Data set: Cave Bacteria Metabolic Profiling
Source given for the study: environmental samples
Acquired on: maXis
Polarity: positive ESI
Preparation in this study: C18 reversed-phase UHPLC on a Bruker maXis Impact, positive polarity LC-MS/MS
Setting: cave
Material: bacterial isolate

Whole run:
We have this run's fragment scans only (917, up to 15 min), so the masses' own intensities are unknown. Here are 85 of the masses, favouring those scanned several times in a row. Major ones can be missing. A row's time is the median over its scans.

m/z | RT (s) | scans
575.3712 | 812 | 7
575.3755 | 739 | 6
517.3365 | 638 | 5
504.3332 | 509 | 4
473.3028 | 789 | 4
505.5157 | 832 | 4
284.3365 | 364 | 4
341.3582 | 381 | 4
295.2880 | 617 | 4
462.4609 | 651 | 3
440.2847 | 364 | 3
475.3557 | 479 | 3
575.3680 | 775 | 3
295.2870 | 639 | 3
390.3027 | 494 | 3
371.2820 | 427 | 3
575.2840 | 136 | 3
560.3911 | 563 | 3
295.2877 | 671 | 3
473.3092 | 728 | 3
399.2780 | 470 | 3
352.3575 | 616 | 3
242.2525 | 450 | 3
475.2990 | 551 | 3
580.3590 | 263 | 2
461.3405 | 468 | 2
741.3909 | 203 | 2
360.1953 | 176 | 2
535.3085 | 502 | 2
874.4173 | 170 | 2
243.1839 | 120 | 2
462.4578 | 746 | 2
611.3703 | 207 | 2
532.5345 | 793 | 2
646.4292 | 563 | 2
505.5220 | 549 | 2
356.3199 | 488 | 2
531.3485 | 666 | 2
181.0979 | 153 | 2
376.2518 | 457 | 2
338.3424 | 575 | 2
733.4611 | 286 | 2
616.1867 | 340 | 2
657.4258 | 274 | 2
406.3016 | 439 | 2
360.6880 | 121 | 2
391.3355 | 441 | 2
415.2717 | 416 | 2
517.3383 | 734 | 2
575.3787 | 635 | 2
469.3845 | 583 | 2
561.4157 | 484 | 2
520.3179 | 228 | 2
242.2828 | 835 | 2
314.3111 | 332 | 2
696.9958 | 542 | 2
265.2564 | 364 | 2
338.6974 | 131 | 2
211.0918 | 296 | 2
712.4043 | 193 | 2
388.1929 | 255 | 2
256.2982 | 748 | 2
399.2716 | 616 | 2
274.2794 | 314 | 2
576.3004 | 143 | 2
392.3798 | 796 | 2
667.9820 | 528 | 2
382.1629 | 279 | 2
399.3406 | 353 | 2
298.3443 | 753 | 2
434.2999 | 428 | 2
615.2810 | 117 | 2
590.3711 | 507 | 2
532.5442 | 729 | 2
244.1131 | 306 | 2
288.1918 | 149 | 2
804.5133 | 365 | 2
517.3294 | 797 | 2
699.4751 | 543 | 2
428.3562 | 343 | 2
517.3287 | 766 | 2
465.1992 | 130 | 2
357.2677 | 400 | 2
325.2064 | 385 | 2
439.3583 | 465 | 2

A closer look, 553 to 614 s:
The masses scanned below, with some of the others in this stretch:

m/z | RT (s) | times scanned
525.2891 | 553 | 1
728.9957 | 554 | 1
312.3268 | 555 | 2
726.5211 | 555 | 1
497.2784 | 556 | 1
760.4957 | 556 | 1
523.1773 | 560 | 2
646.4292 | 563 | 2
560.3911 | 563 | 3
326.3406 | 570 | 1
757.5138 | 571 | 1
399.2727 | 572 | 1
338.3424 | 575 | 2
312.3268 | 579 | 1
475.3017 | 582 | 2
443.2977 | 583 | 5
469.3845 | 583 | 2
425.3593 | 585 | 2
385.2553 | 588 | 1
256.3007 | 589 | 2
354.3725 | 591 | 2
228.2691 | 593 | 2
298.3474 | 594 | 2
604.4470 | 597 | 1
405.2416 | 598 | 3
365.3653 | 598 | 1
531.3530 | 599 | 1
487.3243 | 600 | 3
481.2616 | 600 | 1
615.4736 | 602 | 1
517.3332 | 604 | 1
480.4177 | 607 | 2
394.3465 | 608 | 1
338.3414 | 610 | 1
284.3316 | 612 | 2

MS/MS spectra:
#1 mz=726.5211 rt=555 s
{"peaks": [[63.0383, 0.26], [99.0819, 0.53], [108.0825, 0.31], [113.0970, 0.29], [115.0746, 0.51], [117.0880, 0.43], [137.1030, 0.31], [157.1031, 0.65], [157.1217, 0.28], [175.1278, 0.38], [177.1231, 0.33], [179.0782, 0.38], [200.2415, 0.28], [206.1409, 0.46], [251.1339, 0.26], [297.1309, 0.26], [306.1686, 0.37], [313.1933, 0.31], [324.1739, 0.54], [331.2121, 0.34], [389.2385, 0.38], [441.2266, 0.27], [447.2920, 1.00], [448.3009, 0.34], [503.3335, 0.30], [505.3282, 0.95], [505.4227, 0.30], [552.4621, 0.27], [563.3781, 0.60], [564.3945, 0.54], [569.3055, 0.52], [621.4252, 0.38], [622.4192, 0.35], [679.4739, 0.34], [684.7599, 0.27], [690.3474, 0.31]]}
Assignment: Best ion formula, uncertain: C37H77NO10P+. Another ion of the same compound would help confirm this.

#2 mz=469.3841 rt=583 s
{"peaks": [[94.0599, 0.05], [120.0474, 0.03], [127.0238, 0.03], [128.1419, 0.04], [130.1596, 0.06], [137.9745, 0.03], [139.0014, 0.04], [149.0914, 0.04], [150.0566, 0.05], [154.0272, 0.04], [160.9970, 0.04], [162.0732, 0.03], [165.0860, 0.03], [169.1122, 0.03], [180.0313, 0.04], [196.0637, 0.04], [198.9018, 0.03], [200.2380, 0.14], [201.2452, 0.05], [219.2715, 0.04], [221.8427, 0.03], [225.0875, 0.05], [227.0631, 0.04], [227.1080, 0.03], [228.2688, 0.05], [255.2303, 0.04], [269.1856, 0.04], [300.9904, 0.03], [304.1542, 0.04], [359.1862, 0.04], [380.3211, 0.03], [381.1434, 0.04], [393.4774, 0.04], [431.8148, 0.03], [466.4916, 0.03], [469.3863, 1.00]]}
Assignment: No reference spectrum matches. No confident formula. Low-mass fragments fit 130.1596 C8H20N+, 128.1419 C8H18N+.

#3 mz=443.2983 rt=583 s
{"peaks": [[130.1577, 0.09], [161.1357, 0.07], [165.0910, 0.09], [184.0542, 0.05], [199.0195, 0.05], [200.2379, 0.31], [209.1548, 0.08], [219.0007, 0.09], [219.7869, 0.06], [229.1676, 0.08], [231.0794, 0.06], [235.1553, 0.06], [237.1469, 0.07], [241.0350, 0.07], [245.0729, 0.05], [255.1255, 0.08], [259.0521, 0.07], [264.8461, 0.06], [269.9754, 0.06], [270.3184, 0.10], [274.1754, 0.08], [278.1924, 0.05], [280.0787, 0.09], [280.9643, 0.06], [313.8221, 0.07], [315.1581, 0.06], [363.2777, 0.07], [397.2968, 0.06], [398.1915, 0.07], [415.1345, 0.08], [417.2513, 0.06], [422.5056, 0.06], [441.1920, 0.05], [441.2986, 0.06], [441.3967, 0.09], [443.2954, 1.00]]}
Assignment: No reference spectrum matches. No confident formula. Losses from the precursor: CH2O2 to 397.2968. Low-mass fragments fit 130.1577 C8H20N+.

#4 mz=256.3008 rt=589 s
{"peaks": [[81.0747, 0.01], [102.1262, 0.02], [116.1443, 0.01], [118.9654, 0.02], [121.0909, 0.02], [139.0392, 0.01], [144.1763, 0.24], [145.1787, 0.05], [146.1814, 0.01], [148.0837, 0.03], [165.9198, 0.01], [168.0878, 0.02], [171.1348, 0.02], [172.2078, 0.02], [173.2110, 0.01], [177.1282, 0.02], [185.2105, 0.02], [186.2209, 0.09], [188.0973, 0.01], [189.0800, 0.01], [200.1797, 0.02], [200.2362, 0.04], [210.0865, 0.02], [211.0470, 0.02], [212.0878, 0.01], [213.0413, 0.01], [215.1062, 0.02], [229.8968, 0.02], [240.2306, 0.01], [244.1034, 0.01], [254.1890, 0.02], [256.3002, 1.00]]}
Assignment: Best ion formula, uncertain: C17H38N+.
Peaks: 102.1262: C6H16N+; 116.1443: C7H18N+; 144.1763: C9H22N+; 172.2078: C11H26N+ loss of C6H12; 186.2209: C12H28N+ loss of C5H10; 200.2362: C13H30N+ loss of C4H8; 256.3002: precursor

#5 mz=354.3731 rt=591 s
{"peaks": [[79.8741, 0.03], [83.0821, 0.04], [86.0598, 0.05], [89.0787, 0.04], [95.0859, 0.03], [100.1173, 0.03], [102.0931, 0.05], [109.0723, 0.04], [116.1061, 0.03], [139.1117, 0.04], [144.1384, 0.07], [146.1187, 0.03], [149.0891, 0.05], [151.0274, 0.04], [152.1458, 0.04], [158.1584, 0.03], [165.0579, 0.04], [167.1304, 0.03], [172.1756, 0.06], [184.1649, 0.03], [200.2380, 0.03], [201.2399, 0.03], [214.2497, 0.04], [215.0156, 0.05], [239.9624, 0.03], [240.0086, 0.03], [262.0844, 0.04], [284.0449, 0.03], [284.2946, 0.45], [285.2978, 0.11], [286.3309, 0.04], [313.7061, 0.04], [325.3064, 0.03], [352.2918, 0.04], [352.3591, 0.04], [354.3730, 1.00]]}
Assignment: Ion C23H48NO+, likely [M+H]+ of C23H47NO; structure open.
Ranked candidates for C23H47NO [M+H]+: amylamine-C18:0, CCCCCCCCCCCCCCCCCC(=O)NCCCCC: 0.06; N-(3-methylbutyl)octadecanamide, CCCCCCCCCCCCCCCCCC(=O)NCCC(C)C: 0.05; something else: 0.89
Peaks: 86.0598: C4H8NO+; 95.0859: C7H11+; 102.0931: C5H12NO+; 116.1061: C6H14NO+; 139.1117: C9H15O+; 144.1384: C8H18NO+; 200.2380: C13H30N+; 284.2946: C18H38NO+ loss of C5H10; 354.3730: precursor

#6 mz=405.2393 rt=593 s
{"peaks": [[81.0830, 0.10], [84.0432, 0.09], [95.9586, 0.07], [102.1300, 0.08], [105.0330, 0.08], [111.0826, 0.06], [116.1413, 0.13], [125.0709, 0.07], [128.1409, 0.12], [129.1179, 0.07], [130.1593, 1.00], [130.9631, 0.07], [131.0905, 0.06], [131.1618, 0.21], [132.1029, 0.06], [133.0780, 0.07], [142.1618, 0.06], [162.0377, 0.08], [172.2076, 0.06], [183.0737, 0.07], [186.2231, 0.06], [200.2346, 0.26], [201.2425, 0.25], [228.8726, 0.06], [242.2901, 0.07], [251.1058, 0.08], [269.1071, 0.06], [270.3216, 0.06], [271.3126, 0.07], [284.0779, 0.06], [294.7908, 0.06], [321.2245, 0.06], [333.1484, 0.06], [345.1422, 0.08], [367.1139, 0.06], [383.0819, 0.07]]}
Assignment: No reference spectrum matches. No confident formula. Low-mass fragments fit 172.2076 C11H26N+, 130.1593 C8H20N+.

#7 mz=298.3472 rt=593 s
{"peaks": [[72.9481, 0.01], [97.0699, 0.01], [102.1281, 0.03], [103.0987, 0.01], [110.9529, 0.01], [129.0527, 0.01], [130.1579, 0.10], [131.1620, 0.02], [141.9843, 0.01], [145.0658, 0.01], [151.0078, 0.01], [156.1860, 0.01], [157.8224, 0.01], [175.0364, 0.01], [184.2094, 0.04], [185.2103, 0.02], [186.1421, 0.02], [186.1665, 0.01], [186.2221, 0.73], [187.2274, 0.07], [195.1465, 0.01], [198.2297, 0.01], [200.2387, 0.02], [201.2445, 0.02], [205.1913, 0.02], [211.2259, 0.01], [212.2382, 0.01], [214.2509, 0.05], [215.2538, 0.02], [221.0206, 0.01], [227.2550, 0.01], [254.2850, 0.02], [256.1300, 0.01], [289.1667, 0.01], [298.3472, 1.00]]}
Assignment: Composition C20H44N+; not identified further. This scan alone may not settle the call.
Peaks: 102.1281: C6H16N+; 130.1579: C8H20N+; 186.2221: C12H28N+; 214.2509: C14H32N+ loss of C6H12; 298.3472: precursor

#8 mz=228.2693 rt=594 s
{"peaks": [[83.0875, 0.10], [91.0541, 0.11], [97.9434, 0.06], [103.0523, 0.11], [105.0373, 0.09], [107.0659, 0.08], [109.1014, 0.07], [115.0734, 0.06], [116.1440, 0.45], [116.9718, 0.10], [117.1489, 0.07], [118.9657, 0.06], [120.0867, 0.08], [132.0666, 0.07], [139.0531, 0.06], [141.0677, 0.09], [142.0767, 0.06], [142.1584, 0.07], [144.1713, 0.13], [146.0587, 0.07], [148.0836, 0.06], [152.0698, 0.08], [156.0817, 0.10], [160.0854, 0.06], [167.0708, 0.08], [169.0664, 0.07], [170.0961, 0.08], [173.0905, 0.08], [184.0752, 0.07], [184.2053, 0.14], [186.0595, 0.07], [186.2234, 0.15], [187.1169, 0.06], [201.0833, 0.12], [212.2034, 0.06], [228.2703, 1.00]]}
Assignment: Best ion formula, uncertain: C15H34N+.

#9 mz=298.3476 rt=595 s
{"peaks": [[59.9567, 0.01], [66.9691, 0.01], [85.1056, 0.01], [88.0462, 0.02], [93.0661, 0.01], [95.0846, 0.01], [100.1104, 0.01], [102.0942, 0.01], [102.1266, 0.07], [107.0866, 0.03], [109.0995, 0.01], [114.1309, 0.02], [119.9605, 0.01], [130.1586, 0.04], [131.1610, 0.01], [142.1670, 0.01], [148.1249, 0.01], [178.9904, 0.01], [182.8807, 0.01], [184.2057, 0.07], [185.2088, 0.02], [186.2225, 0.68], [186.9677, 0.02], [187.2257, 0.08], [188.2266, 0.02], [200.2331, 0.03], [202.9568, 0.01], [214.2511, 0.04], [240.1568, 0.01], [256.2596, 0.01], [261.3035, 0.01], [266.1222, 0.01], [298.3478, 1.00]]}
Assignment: Best ion formula, uncertain: C20H44N+. This scan alone may not settle the call.
Peaks: 102.1266: C6H16N+; 130.1586: C8H20N+; 184.2057: C12H26N+; 186.2225: C12H28N+; 214.2511: C14H32N+ loss of C6H12; 298.3478: precursor

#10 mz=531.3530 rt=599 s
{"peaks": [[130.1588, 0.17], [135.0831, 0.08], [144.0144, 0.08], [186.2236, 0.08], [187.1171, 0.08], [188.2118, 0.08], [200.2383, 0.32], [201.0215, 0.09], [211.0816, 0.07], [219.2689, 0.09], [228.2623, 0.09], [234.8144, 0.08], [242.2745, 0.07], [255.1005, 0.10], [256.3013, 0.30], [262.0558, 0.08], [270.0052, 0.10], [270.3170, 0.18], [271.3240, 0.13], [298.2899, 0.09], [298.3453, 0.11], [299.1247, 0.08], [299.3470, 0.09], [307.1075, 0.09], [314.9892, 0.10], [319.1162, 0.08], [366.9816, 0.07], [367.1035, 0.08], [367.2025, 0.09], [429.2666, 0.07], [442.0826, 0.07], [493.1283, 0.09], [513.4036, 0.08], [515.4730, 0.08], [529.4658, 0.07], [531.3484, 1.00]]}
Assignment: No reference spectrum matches. No confident formula. Low-mass fragments fit 130.1588 C8H20N+.

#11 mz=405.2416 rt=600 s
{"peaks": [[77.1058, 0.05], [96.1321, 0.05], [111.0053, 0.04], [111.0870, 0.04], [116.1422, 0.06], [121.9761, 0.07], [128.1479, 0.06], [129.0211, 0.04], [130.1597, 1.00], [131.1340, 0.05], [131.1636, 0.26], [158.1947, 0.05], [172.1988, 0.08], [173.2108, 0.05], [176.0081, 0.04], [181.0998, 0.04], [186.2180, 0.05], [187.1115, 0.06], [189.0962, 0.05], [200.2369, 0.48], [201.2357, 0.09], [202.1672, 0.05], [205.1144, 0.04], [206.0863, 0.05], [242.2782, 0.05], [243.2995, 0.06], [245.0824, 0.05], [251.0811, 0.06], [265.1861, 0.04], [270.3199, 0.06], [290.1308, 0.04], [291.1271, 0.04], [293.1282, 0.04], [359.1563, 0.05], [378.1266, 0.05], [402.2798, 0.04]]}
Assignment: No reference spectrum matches. No confident formula. Low-mass fragments fit 130.1597 C8H20N+, 116.1422 C7H18N+.

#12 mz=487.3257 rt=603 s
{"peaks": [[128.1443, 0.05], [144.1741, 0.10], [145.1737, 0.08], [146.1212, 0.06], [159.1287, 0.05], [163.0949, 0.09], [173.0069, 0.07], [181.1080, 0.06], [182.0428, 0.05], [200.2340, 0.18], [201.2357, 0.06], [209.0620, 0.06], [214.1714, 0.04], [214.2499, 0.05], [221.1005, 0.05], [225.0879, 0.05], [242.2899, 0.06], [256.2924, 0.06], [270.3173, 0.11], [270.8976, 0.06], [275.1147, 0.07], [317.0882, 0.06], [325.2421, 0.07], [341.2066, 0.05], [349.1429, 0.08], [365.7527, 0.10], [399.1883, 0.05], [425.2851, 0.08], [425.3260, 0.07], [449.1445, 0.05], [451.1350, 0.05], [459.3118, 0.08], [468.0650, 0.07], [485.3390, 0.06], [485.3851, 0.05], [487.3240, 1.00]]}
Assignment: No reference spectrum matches. No confident formula. Low-mass fragments fit 144.1741 C9H22N+, 128.1443 C8H18N+.

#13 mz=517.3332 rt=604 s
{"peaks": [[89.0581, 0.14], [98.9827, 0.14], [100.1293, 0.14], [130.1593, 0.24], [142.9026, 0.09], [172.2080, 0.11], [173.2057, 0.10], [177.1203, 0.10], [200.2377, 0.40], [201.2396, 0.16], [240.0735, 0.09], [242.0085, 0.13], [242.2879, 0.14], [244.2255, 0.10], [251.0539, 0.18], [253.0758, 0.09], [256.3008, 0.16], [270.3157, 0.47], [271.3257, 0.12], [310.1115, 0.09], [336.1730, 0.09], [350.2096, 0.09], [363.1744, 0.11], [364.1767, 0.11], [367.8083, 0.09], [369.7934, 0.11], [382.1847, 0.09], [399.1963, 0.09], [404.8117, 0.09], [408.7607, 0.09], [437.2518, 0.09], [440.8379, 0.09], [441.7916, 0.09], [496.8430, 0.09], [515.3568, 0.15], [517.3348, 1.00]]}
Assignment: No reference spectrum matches. No confident formula. Low-mass fragments fit 172.2080 C11H26N+, 130.1593 C8H20N+, 89.0581 C4H9O2+. Often a marker: 89.0581 (polyethylene glycol unit); isomers are possible.

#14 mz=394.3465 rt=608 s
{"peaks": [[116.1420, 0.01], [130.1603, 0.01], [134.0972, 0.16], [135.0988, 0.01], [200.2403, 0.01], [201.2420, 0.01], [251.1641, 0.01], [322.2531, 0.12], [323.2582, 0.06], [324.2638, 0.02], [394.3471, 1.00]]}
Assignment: Tentatively DODPA, CC(C)(C)CC(C)(C)c1ccc(Nc2ccc(C(C)(C)CC(C)(C)C)cc2)cc1 (C28H43N, [M+H]+). Likely class: Benzene and substituted derivatives.
Ranked candidates for C28H43N [M+H]+: DODPA, CC(C)(C)CC(C)(C)c1ccc(Nc2ccc(C(C)(C)CC(C)(C)C)cc2)cc1: 0.70; CCCCCC(C)(C)c1ccc(Nc2ccc(C(C)(C)CCCCC)cc2)cc1: 0.12; CCC(C)(C)C(C)(C)c1ccc(Nc2ccc(C(C)(C)C(C)(C)CC)cc2)cc1: 0.04; something else: 0.14
Peaks: 116.1420: C7H18N+; 130.1603: C8H20N+; 134.0972: C9H12N+; 322.2531: C23H32N+ loss of C5H12; 394.3471: precursor

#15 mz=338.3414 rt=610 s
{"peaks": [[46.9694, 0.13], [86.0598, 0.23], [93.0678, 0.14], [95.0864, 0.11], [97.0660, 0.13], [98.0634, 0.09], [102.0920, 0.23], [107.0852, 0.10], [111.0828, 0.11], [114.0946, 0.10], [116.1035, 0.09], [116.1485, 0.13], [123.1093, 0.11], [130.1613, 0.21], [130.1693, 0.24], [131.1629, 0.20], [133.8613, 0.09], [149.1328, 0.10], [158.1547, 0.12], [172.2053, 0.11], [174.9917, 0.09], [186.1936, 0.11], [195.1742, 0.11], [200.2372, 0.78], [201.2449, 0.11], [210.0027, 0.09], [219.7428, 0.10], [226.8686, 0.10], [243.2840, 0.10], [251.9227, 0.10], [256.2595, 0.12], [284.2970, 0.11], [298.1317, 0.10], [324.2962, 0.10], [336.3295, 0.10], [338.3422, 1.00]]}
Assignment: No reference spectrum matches. No confident formula. Low-mass fragments fit 172.2053 C11H26N+, 95.0864 C7H11+, 86.0598 C4H8NO+.

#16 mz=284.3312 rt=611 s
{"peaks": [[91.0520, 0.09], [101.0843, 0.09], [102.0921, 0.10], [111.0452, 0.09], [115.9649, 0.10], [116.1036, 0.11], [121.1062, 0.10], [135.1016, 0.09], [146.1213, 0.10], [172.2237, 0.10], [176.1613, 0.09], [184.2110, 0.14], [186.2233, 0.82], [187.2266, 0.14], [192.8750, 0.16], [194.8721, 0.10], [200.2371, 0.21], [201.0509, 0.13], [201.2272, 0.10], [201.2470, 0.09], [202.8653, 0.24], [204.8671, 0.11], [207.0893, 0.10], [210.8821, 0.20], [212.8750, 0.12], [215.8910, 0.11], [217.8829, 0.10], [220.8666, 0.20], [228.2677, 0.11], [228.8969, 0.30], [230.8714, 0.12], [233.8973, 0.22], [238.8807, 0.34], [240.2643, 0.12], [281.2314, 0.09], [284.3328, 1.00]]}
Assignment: Best ion formula, uncertain: C19H42N+. Much of the strong signal is not assigned to this ion.

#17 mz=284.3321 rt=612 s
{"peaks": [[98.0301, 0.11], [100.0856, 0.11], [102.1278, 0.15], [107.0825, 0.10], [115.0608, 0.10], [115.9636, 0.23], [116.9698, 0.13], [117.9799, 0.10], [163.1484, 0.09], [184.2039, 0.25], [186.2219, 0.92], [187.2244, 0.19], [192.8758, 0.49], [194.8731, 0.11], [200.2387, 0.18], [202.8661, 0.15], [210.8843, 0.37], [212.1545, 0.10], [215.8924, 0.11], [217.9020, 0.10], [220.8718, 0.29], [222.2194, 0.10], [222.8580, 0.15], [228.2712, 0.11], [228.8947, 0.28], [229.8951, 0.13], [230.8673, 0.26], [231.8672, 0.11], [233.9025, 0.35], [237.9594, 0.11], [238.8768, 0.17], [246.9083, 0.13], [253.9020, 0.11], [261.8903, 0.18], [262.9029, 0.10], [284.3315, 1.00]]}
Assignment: Best ion formula, uncertain: C19H42N+. This scan alone may not settle the call. Much of the strong signal is not assigned to this ion.

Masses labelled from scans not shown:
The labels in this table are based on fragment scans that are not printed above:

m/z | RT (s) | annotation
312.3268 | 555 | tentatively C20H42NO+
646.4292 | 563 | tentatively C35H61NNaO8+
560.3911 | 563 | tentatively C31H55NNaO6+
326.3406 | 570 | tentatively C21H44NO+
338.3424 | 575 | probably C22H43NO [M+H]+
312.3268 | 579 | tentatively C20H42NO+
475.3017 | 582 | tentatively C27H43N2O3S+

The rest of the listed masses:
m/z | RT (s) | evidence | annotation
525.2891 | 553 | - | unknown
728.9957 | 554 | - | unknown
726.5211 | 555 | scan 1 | tentatively C37H77NO10P+
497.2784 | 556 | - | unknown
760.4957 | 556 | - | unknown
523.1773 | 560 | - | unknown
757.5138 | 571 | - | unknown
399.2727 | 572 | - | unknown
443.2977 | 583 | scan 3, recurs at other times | unknown (perhaps background, or a peak's tail)
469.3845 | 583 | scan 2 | unknown
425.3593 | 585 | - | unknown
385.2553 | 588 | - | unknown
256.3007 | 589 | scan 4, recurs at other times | tentatively C17H38N+ (perhaps background, or a peak's tail)
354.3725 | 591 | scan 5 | probably C23H47NO [M+H]+
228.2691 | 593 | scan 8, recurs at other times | tentatively C15H34N+ (perhaps background, or a peak's tail)
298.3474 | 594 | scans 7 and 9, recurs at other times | probably C20H44N+ (perhaps background, or a peak's tail)
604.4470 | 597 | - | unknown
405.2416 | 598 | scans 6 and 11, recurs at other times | unknown (perhaps background, or a peak's tail)
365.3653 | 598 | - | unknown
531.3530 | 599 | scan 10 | unknown
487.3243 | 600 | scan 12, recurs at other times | unknown (perhaps background, or a peak's tail)
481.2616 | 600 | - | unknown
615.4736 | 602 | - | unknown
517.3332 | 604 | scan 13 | unknown
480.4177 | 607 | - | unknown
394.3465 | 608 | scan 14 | tentatively DODPA, C28H43N [M+H]+, usually a lab contaminant
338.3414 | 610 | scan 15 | unknown
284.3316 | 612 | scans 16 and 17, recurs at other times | tentatively C19H42N+ (the spectrum may be mixed) (perhaps background, or a peak's tail)